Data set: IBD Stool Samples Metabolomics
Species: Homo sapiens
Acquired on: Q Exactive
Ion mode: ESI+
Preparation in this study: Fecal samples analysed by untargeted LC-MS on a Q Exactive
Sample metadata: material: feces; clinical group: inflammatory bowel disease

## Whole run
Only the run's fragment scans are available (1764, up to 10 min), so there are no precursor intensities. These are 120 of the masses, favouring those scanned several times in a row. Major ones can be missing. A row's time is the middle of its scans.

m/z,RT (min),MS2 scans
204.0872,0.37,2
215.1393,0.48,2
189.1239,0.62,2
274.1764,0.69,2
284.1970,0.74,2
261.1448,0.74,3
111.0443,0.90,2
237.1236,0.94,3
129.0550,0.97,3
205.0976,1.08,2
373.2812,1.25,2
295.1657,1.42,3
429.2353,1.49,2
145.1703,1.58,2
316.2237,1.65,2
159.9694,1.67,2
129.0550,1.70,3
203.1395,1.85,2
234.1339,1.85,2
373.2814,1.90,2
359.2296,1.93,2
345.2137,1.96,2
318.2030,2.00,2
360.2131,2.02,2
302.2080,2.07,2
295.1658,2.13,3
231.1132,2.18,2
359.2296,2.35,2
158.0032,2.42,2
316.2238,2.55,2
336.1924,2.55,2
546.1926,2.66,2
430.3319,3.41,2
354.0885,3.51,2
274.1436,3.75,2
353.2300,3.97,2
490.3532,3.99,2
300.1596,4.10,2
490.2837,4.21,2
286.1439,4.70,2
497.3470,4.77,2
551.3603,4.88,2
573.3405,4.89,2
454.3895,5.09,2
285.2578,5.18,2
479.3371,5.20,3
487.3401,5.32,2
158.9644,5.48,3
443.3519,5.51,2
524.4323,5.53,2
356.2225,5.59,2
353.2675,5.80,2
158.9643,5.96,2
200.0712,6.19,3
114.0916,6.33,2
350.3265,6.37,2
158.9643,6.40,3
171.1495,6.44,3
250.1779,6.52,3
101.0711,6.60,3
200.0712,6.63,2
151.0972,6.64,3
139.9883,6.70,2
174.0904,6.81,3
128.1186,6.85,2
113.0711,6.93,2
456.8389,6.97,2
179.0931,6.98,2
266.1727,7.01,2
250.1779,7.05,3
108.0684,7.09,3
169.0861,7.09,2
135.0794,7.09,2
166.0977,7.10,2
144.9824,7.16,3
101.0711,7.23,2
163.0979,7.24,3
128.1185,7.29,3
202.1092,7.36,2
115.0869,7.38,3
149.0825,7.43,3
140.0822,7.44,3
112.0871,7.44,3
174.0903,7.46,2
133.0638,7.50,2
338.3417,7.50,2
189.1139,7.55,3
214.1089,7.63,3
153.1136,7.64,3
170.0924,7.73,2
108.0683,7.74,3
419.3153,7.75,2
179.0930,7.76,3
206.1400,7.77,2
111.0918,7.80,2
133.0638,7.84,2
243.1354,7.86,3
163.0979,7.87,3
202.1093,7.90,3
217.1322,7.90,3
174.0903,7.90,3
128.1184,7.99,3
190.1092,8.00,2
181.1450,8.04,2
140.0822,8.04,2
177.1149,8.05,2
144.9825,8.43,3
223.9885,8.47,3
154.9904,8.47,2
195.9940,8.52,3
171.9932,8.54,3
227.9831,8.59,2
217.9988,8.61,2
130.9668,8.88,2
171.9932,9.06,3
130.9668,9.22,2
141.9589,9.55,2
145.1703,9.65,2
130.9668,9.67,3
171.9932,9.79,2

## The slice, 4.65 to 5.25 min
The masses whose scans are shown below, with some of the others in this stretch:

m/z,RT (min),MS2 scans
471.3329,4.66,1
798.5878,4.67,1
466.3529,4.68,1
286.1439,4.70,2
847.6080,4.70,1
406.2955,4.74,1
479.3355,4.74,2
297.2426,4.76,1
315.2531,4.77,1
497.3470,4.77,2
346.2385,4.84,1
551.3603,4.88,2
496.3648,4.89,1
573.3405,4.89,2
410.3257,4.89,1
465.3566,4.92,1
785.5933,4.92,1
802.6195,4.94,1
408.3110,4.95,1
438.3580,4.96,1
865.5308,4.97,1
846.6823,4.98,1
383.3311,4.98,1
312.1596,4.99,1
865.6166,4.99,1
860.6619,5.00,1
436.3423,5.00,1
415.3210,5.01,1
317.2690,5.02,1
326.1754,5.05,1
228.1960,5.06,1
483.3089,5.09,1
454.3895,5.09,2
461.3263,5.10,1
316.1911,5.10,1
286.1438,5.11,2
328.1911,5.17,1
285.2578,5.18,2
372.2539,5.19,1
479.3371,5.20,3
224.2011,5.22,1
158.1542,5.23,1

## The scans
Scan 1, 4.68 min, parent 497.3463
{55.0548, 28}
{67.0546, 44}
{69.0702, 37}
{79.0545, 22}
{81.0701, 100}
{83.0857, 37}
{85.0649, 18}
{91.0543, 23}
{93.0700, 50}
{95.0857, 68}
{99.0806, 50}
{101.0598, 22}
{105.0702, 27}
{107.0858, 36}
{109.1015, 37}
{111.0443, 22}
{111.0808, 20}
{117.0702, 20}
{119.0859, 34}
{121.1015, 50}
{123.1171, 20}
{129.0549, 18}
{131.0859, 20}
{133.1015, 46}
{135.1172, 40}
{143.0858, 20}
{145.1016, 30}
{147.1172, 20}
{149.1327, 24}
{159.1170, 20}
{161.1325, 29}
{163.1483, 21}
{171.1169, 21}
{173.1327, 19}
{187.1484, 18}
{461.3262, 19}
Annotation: Best ion formula, uncertain: C28H49O7+. Another ion of the same compound would help confirm this.
Fragment ions: m/z 461.3262 C28H45O5+ | m/z 187.1484 C14H19+ | m/z 173.1327 C13H17+ | m/z 171.1169 C13H15+ | m/z 163.1483 C12H19+ | m/z 161.1325 C12H17+ | m/z 159.1170 C12H15+ | m/z 149.1327 C11H17+ | m/z 147.1172 C11H15+ | m/z 145.1016 C11H13+ | m/z 143.0858 C11H11+ | m/z 135.1172 C10H15+ | m/z 133.1015 C10H13+ | m/z 131.0859 C10H11+ | m/z 129.0549 C6H9O3+ | m/z 123.1171 C9H15+ | m/z 121.1015 C9H13+ | m/z 119.0859 C9H11+ | m/z 117.0702 C9H9+ | m/z 111.0808 C7H11O+ | m/z 111.0443 C6H7O2+ | m/z 109.1015 C8H13+ | m/z 107.0858 C8H11+ | m/z 105.0702 C8H9+ | m/z 101.0598 C5H9O2+ | m/z 99.0806 C6H11O+ | m/z 95.0857 C7H11+ | m/z 93.0700 C7H9+ | m/z 91.0543 C7H7+ | m/z 85.0649 C5H9O+ | m/z 83.0857 C6H11+ | m/z 81.0701 C6H9+ | m/z 79.0545 C6H7+ | m/z 69.0702 C5H9+ | m/z 67.0546 C5H7+ | m/z 55.0548 C4H7+

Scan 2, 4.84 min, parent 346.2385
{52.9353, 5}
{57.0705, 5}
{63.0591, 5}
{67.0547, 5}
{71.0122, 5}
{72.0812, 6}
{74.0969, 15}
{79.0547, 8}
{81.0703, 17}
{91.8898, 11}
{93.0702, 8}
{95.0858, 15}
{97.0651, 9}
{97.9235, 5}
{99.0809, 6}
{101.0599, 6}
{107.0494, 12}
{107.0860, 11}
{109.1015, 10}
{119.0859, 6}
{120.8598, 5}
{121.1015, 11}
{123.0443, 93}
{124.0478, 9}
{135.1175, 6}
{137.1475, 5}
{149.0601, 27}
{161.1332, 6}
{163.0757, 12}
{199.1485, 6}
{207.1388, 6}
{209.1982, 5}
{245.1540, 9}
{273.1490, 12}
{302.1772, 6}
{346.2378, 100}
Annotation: Best ion formula, uncertain: C21H32NO3+.
Fragment ions: m/z 346.2378 C21H32NO3+ precursor | m/z 273.1490 C17H21O3+ | m/z 245.1540 C16H21O2+ | m/z 207.1388 C13H19O2+ | m/z 199.1485 C15H19+ | m/z 163.0757 C10H11O2+ | m/z 161.1332 C12H17+ | m/z 149.0601 C9H9O2+ | m/z 135.1175 C10H15+ | m/z 123.0443 C7H7O2+ | m/z 121.1015 C9H13+ | m/z 119.0859 C9H11+ | m/z 109.1015 C8H13+ | m/z 107.0860 C8H11+ | m/z 107.0494 C7H7O+ | m/z 101.0599 C5H9O2+ | m/z 99.0809 C6H11O+ | m/z 97.0651 C6H9O+ | m/z 95.0858 C7H11+ | m/z 93.0702 C7H9+ | m/z 81.0703 C6H9+ | m/z 79.0547 C6H7+ | m/z 74.0969 C4H12N+ | m/z 72.0812 C4H10N+ | m/z 71.0122 C3H3O2+ | m/z 67.0547 C5H7+ | m/z 57.0705 C4H9+

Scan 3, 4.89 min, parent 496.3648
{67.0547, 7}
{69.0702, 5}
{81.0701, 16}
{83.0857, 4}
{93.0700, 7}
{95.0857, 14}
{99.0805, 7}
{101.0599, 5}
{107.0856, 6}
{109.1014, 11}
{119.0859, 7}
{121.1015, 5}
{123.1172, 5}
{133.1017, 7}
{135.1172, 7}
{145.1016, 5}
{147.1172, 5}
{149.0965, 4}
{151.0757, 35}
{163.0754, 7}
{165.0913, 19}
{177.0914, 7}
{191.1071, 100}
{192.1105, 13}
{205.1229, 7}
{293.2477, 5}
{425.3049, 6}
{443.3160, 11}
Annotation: C28H50NO6+; most likely C28H46O6 as [M+NH4]+. No structure assigned.
Fragment ions: m/z 443.3160 C28H43O4+ | m/z 425.3049 C28H41O3+ | m/z 293.2477 C19H33O2+ | m/z 205.1229 C13H17O2+ | m/z 191.1071 C12H15O2+ | m/z 177.0914 C11H13O2+ | m/z 165.0913 C10H13O2+ | m/z 163.0754 C10H11O2+ | m/z 151.0757 C9H11O2+ | m/z 149.0965 C10H13O+ | m/z 147.1172 C11H15+ | m/z 145.1016 C11H13+ | m/z 135.1172 C10H15+ | m/z 133.1017 C10H13+ | m/z 123.1172 C9H15+ | m/z 121.1015 C9H13+ | m/z 119.0859 C9H11+ | m/z 109.1014 C8H13+ | m/z 107.0856 C8H11+ | m/z 101.0599 C5H9O2+ | m/z 99.0805 C6H11O+ | m/z 95.0857 C7H11+ | m/z 93.0700 C7H9+ | m/z 83.0857 C6H11+ | m/z 81.0701 C6H9+ | m/z 69.0702 C5H9+ | m/z 67.0547 C5H7+

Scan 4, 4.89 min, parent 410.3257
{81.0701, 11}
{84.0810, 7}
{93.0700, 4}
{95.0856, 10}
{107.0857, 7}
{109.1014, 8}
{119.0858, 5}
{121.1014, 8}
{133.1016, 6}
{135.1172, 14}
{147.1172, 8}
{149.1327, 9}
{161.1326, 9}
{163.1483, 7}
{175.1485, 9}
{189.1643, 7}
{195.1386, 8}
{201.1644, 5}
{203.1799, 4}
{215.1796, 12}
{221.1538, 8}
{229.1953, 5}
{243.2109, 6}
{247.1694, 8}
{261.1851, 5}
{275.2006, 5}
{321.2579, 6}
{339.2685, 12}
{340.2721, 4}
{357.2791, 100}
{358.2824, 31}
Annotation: The ion is C24H44NO4+. Class: Steroids and steroid derivatives.
Fragment ions: m/z 357.2791 C24H37O2+ | m/z 339.2685 C24H35O+ | m/z 321.2579 C24H33+ | m/z 221.1538 C14H21O2+ | m/z 215.1796 C16H23+ | m/z 203.1799 C15H23+ | m/z 201.1644 C15H21+ | m/z 195.1386 C12H19O2+ | m/z 189.1643 C14H21+ | m/z 175.1485 C13H19+ | m/z 163.1483 C12H19+ | m/z 161.1326 C12H17+ | m/z 149.1327 C11H17+ | m/z 147.1172 C11H15+ | m/z 135.1172 C10H15+ | m/z 133.1016 C10H13+ | m/z 121.1014 C9H13+ | m/z 119.0858 C9H11+ | m/z 109.1014 C8H13+ | m/z 107.0857 C8H11+ | m/z 95.0856 C7H11+ | m/z 93.0700 C7H9+ | m/z 81.0701 C6H9+

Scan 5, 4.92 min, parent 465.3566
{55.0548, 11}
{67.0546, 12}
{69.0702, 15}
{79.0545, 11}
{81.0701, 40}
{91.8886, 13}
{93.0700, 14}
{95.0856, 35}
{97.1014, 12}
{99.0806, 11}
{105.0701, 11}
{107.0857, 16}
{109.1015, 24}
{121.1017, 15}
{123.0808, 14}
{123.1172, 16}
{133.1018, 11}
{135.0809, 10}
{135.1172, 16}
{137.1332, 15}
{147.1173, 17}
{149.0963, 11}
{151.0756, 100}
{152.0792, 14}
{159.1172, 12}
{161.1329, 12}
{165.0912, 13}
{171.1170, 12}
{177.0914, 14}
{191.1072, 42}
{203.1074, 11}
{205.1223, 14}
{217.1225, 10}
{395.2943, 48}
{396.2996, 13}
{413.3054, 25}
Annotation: Fragments with one fitting formula: 171.1170 C13H15+, 161.1329 C12H17+, 159.1172 C12H15+, 149.0963 C10H13O+, 147.1173 C11H15+, 137.1332 C10H17+, 135.1172 C10H15+, 135.0809 C9H11O+, 133.1018 C10H13+, 123.1172 C9H15+, 123.0808 C8H11O+, 121.1017 C9H13+, 109.1015 C8H13+, 107.0857 C8H11+, 105.0701 C8H9+, 99.0806 C6H11O+, 97.1014 C7H13+, 95.0856 C7H11+, 93.0700 C7H9+, 81.0701 C6H9+, 79.0545 C6H7+, 69.0702 C5H9+, 67.0546 C5H7+, 55.0548 C4H7+. Formula candidates: C28H49O5+ 0.49.

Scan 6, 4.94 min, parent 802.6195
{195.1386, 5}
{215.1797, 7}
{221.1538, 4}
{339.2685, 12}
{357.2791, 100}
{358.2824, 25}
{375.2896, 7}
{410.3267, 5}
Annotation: The ion is C48H84NO8+. Another ion of the same compound would help confirm this.
Fragment ions: m/z 410.3267 C24H44NO4+ | m/z 375.2896 C24H39O3+ | m/z 357.2791 C24H37O2+ | m/z 339.2685 C24H35O+ | m/z 221.1538 C14H21O2+ | m/z 215.1797 C16H23+ | m/z 195.1386 C12H19O2+

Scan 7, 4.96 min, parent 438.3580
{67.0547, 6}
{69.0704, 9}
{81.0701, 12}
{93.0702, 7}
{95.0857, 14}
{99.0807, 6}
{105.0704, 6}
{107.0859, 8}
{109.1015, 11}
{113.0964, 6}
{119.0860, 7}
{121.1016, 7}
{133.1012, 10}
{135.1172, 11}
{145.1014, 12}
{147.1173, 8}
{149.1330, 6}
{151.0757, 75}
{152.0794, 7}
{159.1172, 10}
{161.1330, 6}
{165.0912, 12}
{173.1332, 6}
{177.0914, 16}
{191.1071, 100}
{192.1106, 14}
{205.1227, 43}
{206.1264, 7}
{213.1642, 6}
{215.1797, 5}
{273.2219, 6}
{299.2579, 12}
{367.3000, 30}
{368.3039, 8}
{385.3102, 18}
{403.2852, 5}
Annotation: Best ion formula, uncertain: C26H48NO4+.
Fragment ions: m/z 385.3102 C26H41O2+ | m/z 367.3000 C26H39O+ | m/z 299.2579 C18H35O3+ | m/z 215.1797 C16H23+ | m/z 213.1642 C16H21+ | m/z 205.1227 C13H17O2+ | m/z 191.1071 C12H15O2+ | m/z 177.0914 C11H13O2+ | m/z 173.1332 C13H17+ | m/z 165.0912 C10H13O2+ | m/z 161.1330 C12H17+ | m/z 159.1172 C12H15+ | m/z 151.0757 C9H11O2+ | m/z 149.1330 C11H17+ | m/z 147.1173 C11H15+ | m/z 145.1014 C11H13+ | m/z 135.1172 C10H15+ | m/z 133.1012 C10H13+ | m/z 121.1016 C9H13+ | m/z 119.0860 C9H11+ | m/z 113.0964 C7H13O+ | m/z 109.1015 C8H13+ | m/z 107.0859 C8H11+ | m/z 105.0704 C8H9+ | m/z 99.0807 C6H11O+ | m/z 95.0857 C7H11+ | m/z 93.0702 C7H9+ | m/z 81.0701 C6H9+ | m/z 69.0704 C5H9+ | m/z 67.0547 C5H7+

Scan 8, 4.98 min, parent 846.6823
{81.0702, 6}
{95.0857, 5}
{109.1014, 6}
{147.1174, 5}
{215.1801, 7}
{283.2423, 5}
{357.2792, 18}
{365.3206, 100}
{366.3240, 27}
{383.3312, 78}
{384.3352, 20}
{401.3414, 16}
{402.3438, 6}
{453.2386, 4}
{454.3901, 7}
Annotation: Fragments with one fitting formula: 109.1014 C8H13+, 95.0857 C7H11+, 81.0702 C6H9+.

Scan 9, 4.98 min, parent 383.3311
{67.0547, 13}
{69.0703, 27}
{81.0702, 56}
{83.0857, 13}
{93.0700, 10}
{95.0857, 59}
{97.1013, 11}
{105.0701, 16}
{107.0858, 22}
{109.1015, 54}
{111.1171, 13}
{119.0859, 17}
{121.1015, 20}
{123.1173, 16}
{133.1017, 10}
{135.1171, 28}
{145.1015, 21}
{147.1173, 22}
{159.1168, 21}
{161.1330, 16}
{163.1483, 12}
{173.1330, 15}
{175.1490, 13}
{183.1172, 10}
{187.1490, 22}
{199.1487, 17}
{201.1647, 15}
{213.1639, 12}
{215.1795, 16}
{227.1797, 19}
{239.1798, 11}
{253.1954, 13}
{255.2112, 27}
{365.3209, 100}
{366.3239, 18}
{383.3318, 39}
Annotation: The ion is C27H43O+. Class: Steroids and steroid derivatives.
Fragment ions: m/z 383.3318 C27H43O+ precursor | m/z 365.3209 C27H41+ | m/z 255.2112 C19H27+ | m/z 253.1954 C19H25+ | m/z 239.1798 C18H23+ | m/z 227.1797 C17H23+ | m/z 215.1795 C16H23+ | m/z 213.1639 C16H21+ | m/z 201.1647 C15H21+ | m/z 199.1487 C15H19+ | m/z 187.1490 C14H19+ | m/z 183.1172 C14H15+ | m/z 175.1490 C13H19+ | m/z 173.1330 C13H17+ | m/z 163.1483 C12H19+ | m/z 161.1330 C12H17+ | m/z 159.1168 C12H15+ | m/z 147.1173 C11H15+ | m/z 145.1015 C11H13+ | m/z 135.1171 C10H15+ | m/z 133.1017 C10H13+ | m/z 123.1173 C9H15+ | m/z 121.1015 C9H13+ | m/z 119.0859 C9H11+ | m/z 111.1171 C8H15+ | m/z 109.1015 C8H13+ | m/z 107.0858 C8H11+ | m/z 105.0701 C8H9+ | m/z 97.1013 C7H13+ | m/z 95.0857 C7H11+ | m/z 93.0700 C7H9+ | m/z 83.0857 C6H11+ | m/z 81.0702 C6H9+ | m/z 69.0703 C5H9+ | m/z 67.0547 C5H7+

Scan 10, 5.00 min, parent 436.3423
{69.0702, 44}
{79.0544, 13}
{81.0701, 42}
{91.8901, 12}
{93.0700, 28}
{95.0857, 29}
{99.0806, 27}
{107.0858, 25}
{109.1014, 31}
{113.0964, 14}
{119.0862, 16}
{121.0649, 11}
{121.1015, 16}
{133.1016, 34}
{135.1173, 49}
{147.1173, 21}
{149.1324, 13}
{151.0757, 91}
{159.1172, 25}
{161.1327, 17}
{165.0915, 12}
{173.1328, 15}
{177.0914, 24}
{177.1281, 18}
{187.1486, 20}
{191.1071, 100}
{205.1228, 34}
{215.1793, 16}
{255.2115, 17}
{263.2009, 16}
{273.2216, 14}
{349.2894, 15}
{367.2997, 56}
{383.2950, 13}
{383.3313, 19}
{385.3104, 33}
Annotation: The ion is C26H46NO4+.
Fragment ions: m/z 383.2950 C26H39O2+ | m/z 273.2216 C19H29O+ | m/z 263.2009 C17H27O2+ | m/z 215.1793 C16H23+ | m/z 205.1228 C13H17O2+ | m/z 191.1071 C12H15O2+ | m/z 187.1486 C14H19+ | m/z 177.1281 C12H17O+ | m/z 177.0914 C11H13O2+ | m/z 173.1328 C13H17+ | m/z 165.0915 C10H13O2+ | m/z 161.1327 C12H17+ | m/z 159.1172 C12H15+ | m/z 151.0757 C9H11O2+ | m/z 149.1324 C11H17+ | m/z 147.1173 C11H15+ | m/z 135.1173 C10H15+ | m/z 133.1016 C10H13+ | m/z 121.1015 C9H13+ | m/z 121.0649 C8H9O+ | m/z 119.0862 C9H11+ | m/z 113.0964 C7H13O+ | m/z 109.1014 C8H13+ | m/z 107.0858 C8H11+ | m/z 99.0806 C6H11O+ | m/z 95.0857 C7H11+ | m/z 93.0700 C7H9+ | m/z 81.0701 C6H9+ | m/z 79.0544 C6H7+ | m/z 69.0702 C5H9+

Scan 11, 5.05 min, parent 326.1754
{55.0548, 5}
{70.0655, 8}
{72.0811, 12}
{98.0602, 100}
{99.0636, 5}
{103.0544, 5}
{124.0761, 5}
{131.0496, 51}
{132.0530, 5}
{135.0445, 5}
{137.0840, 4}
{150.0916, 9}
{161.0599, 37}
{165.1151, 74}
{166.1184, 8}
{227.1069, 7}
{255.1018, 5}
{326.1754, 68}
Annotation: The ion is C20H24NO3+. Class: Benzodioxoles.
Fragment ions: m/z 326.1754 C20H24NO3+ precursor | m/z 255.1018 C16H15O3+ | m/z 227.1069 C15H15O2+ | m/z 165.1151 C10H15NO+• | m/z 161.0599 C10H9O2+ | m/z 150.0916 C9H12NO+ | m/z 135.0445 C8H7O2+ | m/z 131.0496 C9H7O+ | m/z 124.0761 C7H10NO+ | m/z 103.0544 C8H7+ | m/z 98.0602 C5H8NO+ | m/z 72.0811 C4H10N+ | m/z 70.0655 C4H8N+ | m/z 55.0548 C4H7+

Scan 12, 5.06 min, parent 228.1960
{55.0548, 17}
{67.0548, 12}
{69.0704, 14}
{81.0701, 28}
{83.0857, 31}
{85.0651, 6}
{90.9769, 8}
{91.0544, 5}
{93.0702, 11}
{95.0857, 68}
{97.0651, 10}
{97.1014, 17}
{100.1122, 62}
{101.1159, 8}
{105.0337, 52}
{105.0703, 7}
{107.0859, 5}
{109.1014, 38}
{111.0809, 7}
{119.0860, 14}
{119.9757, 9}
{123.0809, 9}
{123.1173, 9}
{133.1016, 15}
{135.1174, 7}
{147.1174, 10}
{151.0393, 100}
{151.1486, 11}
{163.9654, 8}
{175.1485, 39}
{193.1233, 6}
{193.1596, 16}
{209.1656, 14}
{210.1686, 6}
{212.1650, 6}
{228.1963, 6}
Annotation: The ion is C13H26NO2+.
Fragment ions: m/z 228.1963 C13H26NO2+ precursor | m/z 212.1650 C12H22NO2+ | m/z 193.1596 C13H21O+ | m/z 175.1485 C13H19+ | m/z 151.1486 C11H19+ | m/z 147.1174 C11H15+ | m/z 135.1174 C10H15+ | m/z 133.1016 C10H13+ | m/z 123.1173 C9H15+ | m/z 123.0809 C8H11O+ | m/z 119.0860 C9H11+ | m/z 111.0809 C7H11O+ | m/z 109.1014 C8H13+ | m/z 107.0859 C8H11+ | m/z 105.0703 C8H9+ | m/z 100.1122 C6H14N+ | m/z 97.1014 C7H13+ | m/z 97.0651 C6H9O+ | m/z 95.0857 C7H11+ | m/z 93.0702 C7H9+ | m/z 91.0544 C7H7+ | m/z 85.0651 C5H9O+ | m/z 83.0857 C6H11+ | m/z 81.0701 C6H9+ | m/z 69.0704 C5H9+ | m/z 67.0548 C5H7+ | m/z 55.0548 C4H7+

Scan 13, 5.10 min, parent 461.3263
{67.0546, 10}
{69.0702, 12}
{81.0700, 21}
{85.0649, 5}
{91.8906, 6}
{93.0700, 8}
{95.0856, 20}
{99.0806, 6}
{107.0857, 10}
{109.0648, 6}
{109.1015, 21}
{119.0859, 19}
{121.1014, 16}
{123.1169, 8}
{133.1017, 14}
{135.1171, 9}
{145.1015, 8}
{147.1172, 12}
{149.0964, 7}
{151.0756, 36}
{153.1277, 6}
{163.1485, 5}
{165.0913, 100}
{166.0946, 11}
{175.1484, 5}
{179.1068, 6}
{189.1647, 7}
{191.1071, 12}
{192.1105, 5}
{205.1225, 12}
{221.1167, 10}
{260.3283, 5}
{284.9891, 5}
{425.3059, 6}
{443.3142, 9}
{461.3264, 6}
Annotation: The ion is C28H45O5+. Class: Prenol lipids.
Fragment ions: m/z 461.3264 C28H45O5+ precursor | m/z 425.3059 C28H41O3+ | m/z 205.1225 C13H17O2+ | m/z 191.1071 C12H15O2+ | m/z 189.1647 C14H21+ | m/z 179.1068 C11H15O2+ | m/z 175.1484 C13H19+ | m/z 165.0913 C10H13O2+ | m/z 163.1485 C12H19+ | m/z 153.1277 C10H17O+ | m/z 151.0756 C9H11O2+ | m/z 149.0964 C10H13O+ | m/z 147.1172 C11H15+ | m/z 145.1015 C11H13+ | m/z 135.1171 C10H15+ | m/z 133.1017 C10H13+ | m/z 123.1169 C9H15+ | m/z 121.1014 C9H13+ | m/z 119.0859 C9H11+ | m/z 109.1015 C8H13+ | m/z 109.0648 C7H9O+ | m/z 107.0857 C8H11+ | m/z 99.0806 C6H11O+ | m/z 95.0856 C7H11+ | m/z 93.0700 C7H9+ | m/z 85.0649 C5H9O+ | m/z 81.0700 C6H9+ | m/z 69.0702 C5H9+ | m/z 67.0546 C5H7+

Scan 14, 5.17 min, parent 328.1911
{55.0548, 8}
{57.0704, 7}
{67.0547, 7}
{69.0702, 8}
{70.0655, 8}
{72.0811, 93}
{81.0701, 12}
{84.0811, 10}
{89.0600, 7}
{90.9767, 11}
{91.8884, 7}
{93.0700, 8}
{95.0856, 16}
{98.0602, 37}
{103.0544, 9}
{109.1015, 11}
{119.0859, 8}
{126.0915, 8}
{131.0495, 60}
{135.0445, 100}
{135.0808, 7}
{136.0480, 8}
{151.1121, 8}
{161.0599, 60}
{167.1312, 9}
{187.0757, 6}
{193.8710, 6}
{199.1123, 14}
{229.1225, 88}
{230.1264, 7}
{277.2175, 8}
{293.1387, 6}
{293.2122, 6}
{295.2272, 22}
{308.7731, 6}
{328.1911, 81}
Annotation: The ion is C20H26NO3+. Class: Benzodioxoles.
Fragment ions: m/z 328.1911 C20H26NO3+ precursor | m/z 229.1225 C15H17O2+ | m/z 199.1123 C14H15O+ | m/z 187.0757 C12H11O2+ | m/z 161.0599 C10H9O2+ | m/z 151.1121 C10H15O+ | m/z 135.0808 C9H11O+ | m/z 135.0445 C8H7O2+ | m/z 131.0495 C9H7O+ | m/z 126.0915 C7H12NO+ | m/z 119.0859 C9H11+ | m/z 109.1015 C8H13+ | m/z 103.0544 C8H7+ | m/z 98.0602 C5H8NO+ | m/z 95.0856 C7H11+ | m/z 93.0700 C7H9+ | m/z 84.0811 C5H10N+ | m/z 81.0701 C6H9+ | m/z 72.0811 C4H10N+ | m/z 70.0655 C4H8N+ | m/z 69.0702 C5H9+ | m/z 67.0547 C5H7+ | m/z 57.0704 C4H9+ | m/z 55.0548 C4H7+

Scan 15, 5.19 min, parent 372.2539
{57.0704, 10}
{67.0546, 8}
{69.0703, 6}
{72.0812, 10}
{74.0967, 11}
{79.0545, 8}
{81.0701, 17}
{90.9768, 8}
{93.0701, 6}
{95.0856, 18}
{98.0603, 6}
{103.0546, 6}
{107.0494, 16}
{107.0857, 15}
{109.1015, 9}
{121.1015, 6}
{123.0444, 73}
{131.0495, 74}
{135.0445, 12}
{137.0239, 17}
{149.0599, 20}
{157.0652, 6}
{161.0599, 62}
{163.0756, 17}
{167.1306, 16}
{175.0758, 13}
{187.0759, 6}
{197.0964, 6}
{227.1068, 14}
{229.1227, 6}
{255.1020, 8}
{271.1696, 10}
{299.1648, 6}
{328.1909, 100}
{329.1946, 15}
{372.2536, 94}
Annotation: C23H34NO3+; most likely C23H33NO3 as [M+H]+. No structure assigned.
Fragment ions: m/z 372.2536 C23H34NO3+ precursor | m/z 328.1909 C20H26NO3+ | m/z 299.1648 C19H23O3+ | m/z 271.1696 C18H23O2+ | m/z 229.1227 C15H17O2+ | m/z 227.1068 C15H15O2+ | m/z 197.0964 C14H13O+ | m/z 187.0759 C12H11O2+ | m/z 175.0758 C11H11O2+ | m/z 163.0756 C10H11O2+ | m/z 161.0599 C10H9O2+ | m/z 157.0652 C11H9O+ | m/z 149.0599 C9H9O2+ | m/z 137.0239 C7H5O3+ | m/z 135.0445 C8H7O2+ | m/z 131.0495 C9H7O+ | m/z 123.0444 C7H7O2+ | m/z 121.1015 C9H13+ | m/z 109.1015 C8H13+ | m/z 107.0857 C8H11+ | m/z 107.0494 C7H7O+ | m/z 103.0546 C8H7+ | m/z 98.0603 C5H8NO+ | m/z 95.0856 C7H11+ | m/z 93.0701 C7H9+ | m/z 81.0701 C6H9+ | m/z 79.0545 C6H7+ | m/z 74.0967 C4H12N+ | m/z 72.0812 C4H10N+ | m/z 69.0703 C5H9+ | m/z 67.0546 C5H7+ | m/z 57.0704 C4H9+
Structure candidates for C23H33NO3 [M+H]+, most likely first: CC(C)CNC(=O)C=CC=CCCCCCCC=Cc1ccc(O)c(O)c1 (in silico): 0.12 | CC(C)CNC(=O)C=CCCCCCCCC=Cc1ccc2c(c1)OCO2: 0.04 | O=C(C=CCCCCCCCCC=Cc1ccc(O)c(O)c1)N1CCCC1 (in silico): 0.03 | not listed: 0.81

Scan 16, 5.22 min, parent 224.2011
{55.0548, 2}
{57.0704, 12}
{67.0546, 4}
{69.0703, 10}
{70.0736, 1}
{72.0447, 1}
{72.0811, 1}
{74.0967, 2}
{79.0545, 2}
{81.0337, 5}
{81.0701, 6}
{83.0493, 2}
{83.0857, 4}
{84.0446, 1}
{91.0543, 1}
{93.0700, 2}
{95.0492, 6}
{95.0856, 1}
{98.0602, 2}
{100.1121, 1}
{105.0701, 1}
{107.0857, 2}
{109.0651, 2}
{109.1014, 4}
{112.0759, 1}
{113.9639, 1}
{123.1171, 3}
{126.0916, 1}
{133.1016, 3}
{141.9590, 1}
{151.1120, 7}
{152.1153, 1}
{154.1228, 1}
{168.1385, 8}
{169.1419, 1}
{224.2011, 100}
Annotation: Neutral formula C14H25NO ([M+H]+); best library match Pellitorine, SMILES CCCCCC=CC=CC(=O)NCC(C)C. Class: Lipids and lipid-like molecules / Fatty Acyls.
Fragment ions: m/z 224.2011 C14H26NO+ precursor | m/z 168.1385 C10H18NO+ | m/z 154.1228 C9H16NO+ (*C=CC=CC(=O)NCC(C)C) | m/z 151.1120 C10H15O+ (*C(=O)C=CC=CCCCCC) | m/z 123.1171 C9H15+ (*C=CC=CCCCCC) | m/z 109.1014 C8H13+ | m/z 109.0651 C7H9O+ | m/z 98.0602 C5H8NO+ | m/z 95.0492 C6H7O+ | m/z 93.0700 C7H9+ | m/z 84.0446 C4H6NO+ | m/z 83.0857 C6H11+ | m/z 83.0493 C5H7O+ | m/z 81.0701 C6H9+ | m/z 81.0337 C5H5O+ | m/z 79.0545 C6H7+ | m/z 74.0967 C4H12N+ (*NCC(C)C) | m/z 69.0703 C5H9+ | m/z 67.0546 C5H7+ | m/z 57.0704 C4H9+ | m/z 55.0548 C4H7+

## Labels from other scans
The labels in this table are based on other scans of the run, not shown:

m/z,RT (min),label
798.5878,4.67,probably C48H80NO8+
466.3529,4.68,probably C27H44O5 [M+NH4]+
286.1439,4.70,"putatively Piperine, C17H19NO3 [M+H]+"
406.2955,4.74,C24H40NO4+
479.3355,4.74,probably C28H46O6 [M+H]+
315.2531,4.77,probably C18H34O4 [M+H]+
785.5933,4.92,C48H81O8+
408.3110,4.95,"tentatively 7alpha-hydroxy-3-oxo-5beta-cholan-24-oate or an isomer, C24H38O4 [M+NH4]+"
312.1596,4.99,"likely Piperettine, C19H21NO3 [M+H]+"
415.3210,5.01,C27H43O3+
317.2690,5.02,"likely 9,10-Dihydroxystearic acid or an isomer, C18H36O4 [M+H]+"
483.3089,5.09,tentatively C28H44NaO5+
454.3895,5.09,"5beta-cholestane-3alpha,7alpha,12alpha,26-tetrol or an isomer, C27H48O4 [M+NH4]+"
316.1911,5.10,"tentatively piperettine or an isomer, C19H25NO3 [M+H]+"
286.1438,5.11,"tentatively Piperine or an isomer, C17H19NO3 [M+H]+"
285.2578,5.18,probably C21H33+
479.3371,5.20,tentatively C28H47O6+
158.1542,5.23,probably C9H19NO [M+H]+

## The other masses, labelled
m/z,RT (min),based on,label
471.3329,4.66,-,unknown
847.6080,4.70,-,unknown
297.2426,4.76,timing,probably [M+H-H2O]+ of the molecule that gives 315.2531 (C18H34O4)
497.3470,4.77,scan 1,tentatively C28H49O7+
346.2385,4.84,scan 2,tentatively C21H32NO3+
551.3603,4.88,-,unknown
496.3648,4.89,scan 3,probably C28H46O6 [M+NH4]+
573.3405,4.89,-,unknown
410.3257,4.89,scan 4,C24H44NO4+
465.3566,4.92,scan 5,unknown
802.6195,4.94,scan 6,probably C48H84NO8+
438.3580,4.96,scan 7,tentatively C26H48NO4+
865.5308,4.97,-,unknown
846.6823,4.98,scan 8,unknown
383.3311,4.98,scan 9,C27H43O+
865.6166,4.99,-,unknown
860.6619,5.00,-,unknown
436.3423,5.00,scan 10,C26H46NO4+
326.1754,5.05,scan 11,C20H24NO3+
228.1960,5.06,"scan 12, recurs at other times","C13H26NO2+ (perhaps background, or a peak's tail)"
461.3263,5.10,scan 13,C28H45O5+
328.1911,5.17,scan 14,C20H26NO3+
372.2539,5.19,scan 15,probably C23H33NO3 [M+H]+
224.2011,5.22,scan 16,"putatively Pellitorine, C14H25NO [M+H]+"

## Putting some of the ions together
- At 4.77 min, 2 masses probably come from one molecule, C18H34O4: 315.2531 [M+H]+ and 297.2426 [M+H-H2O]+.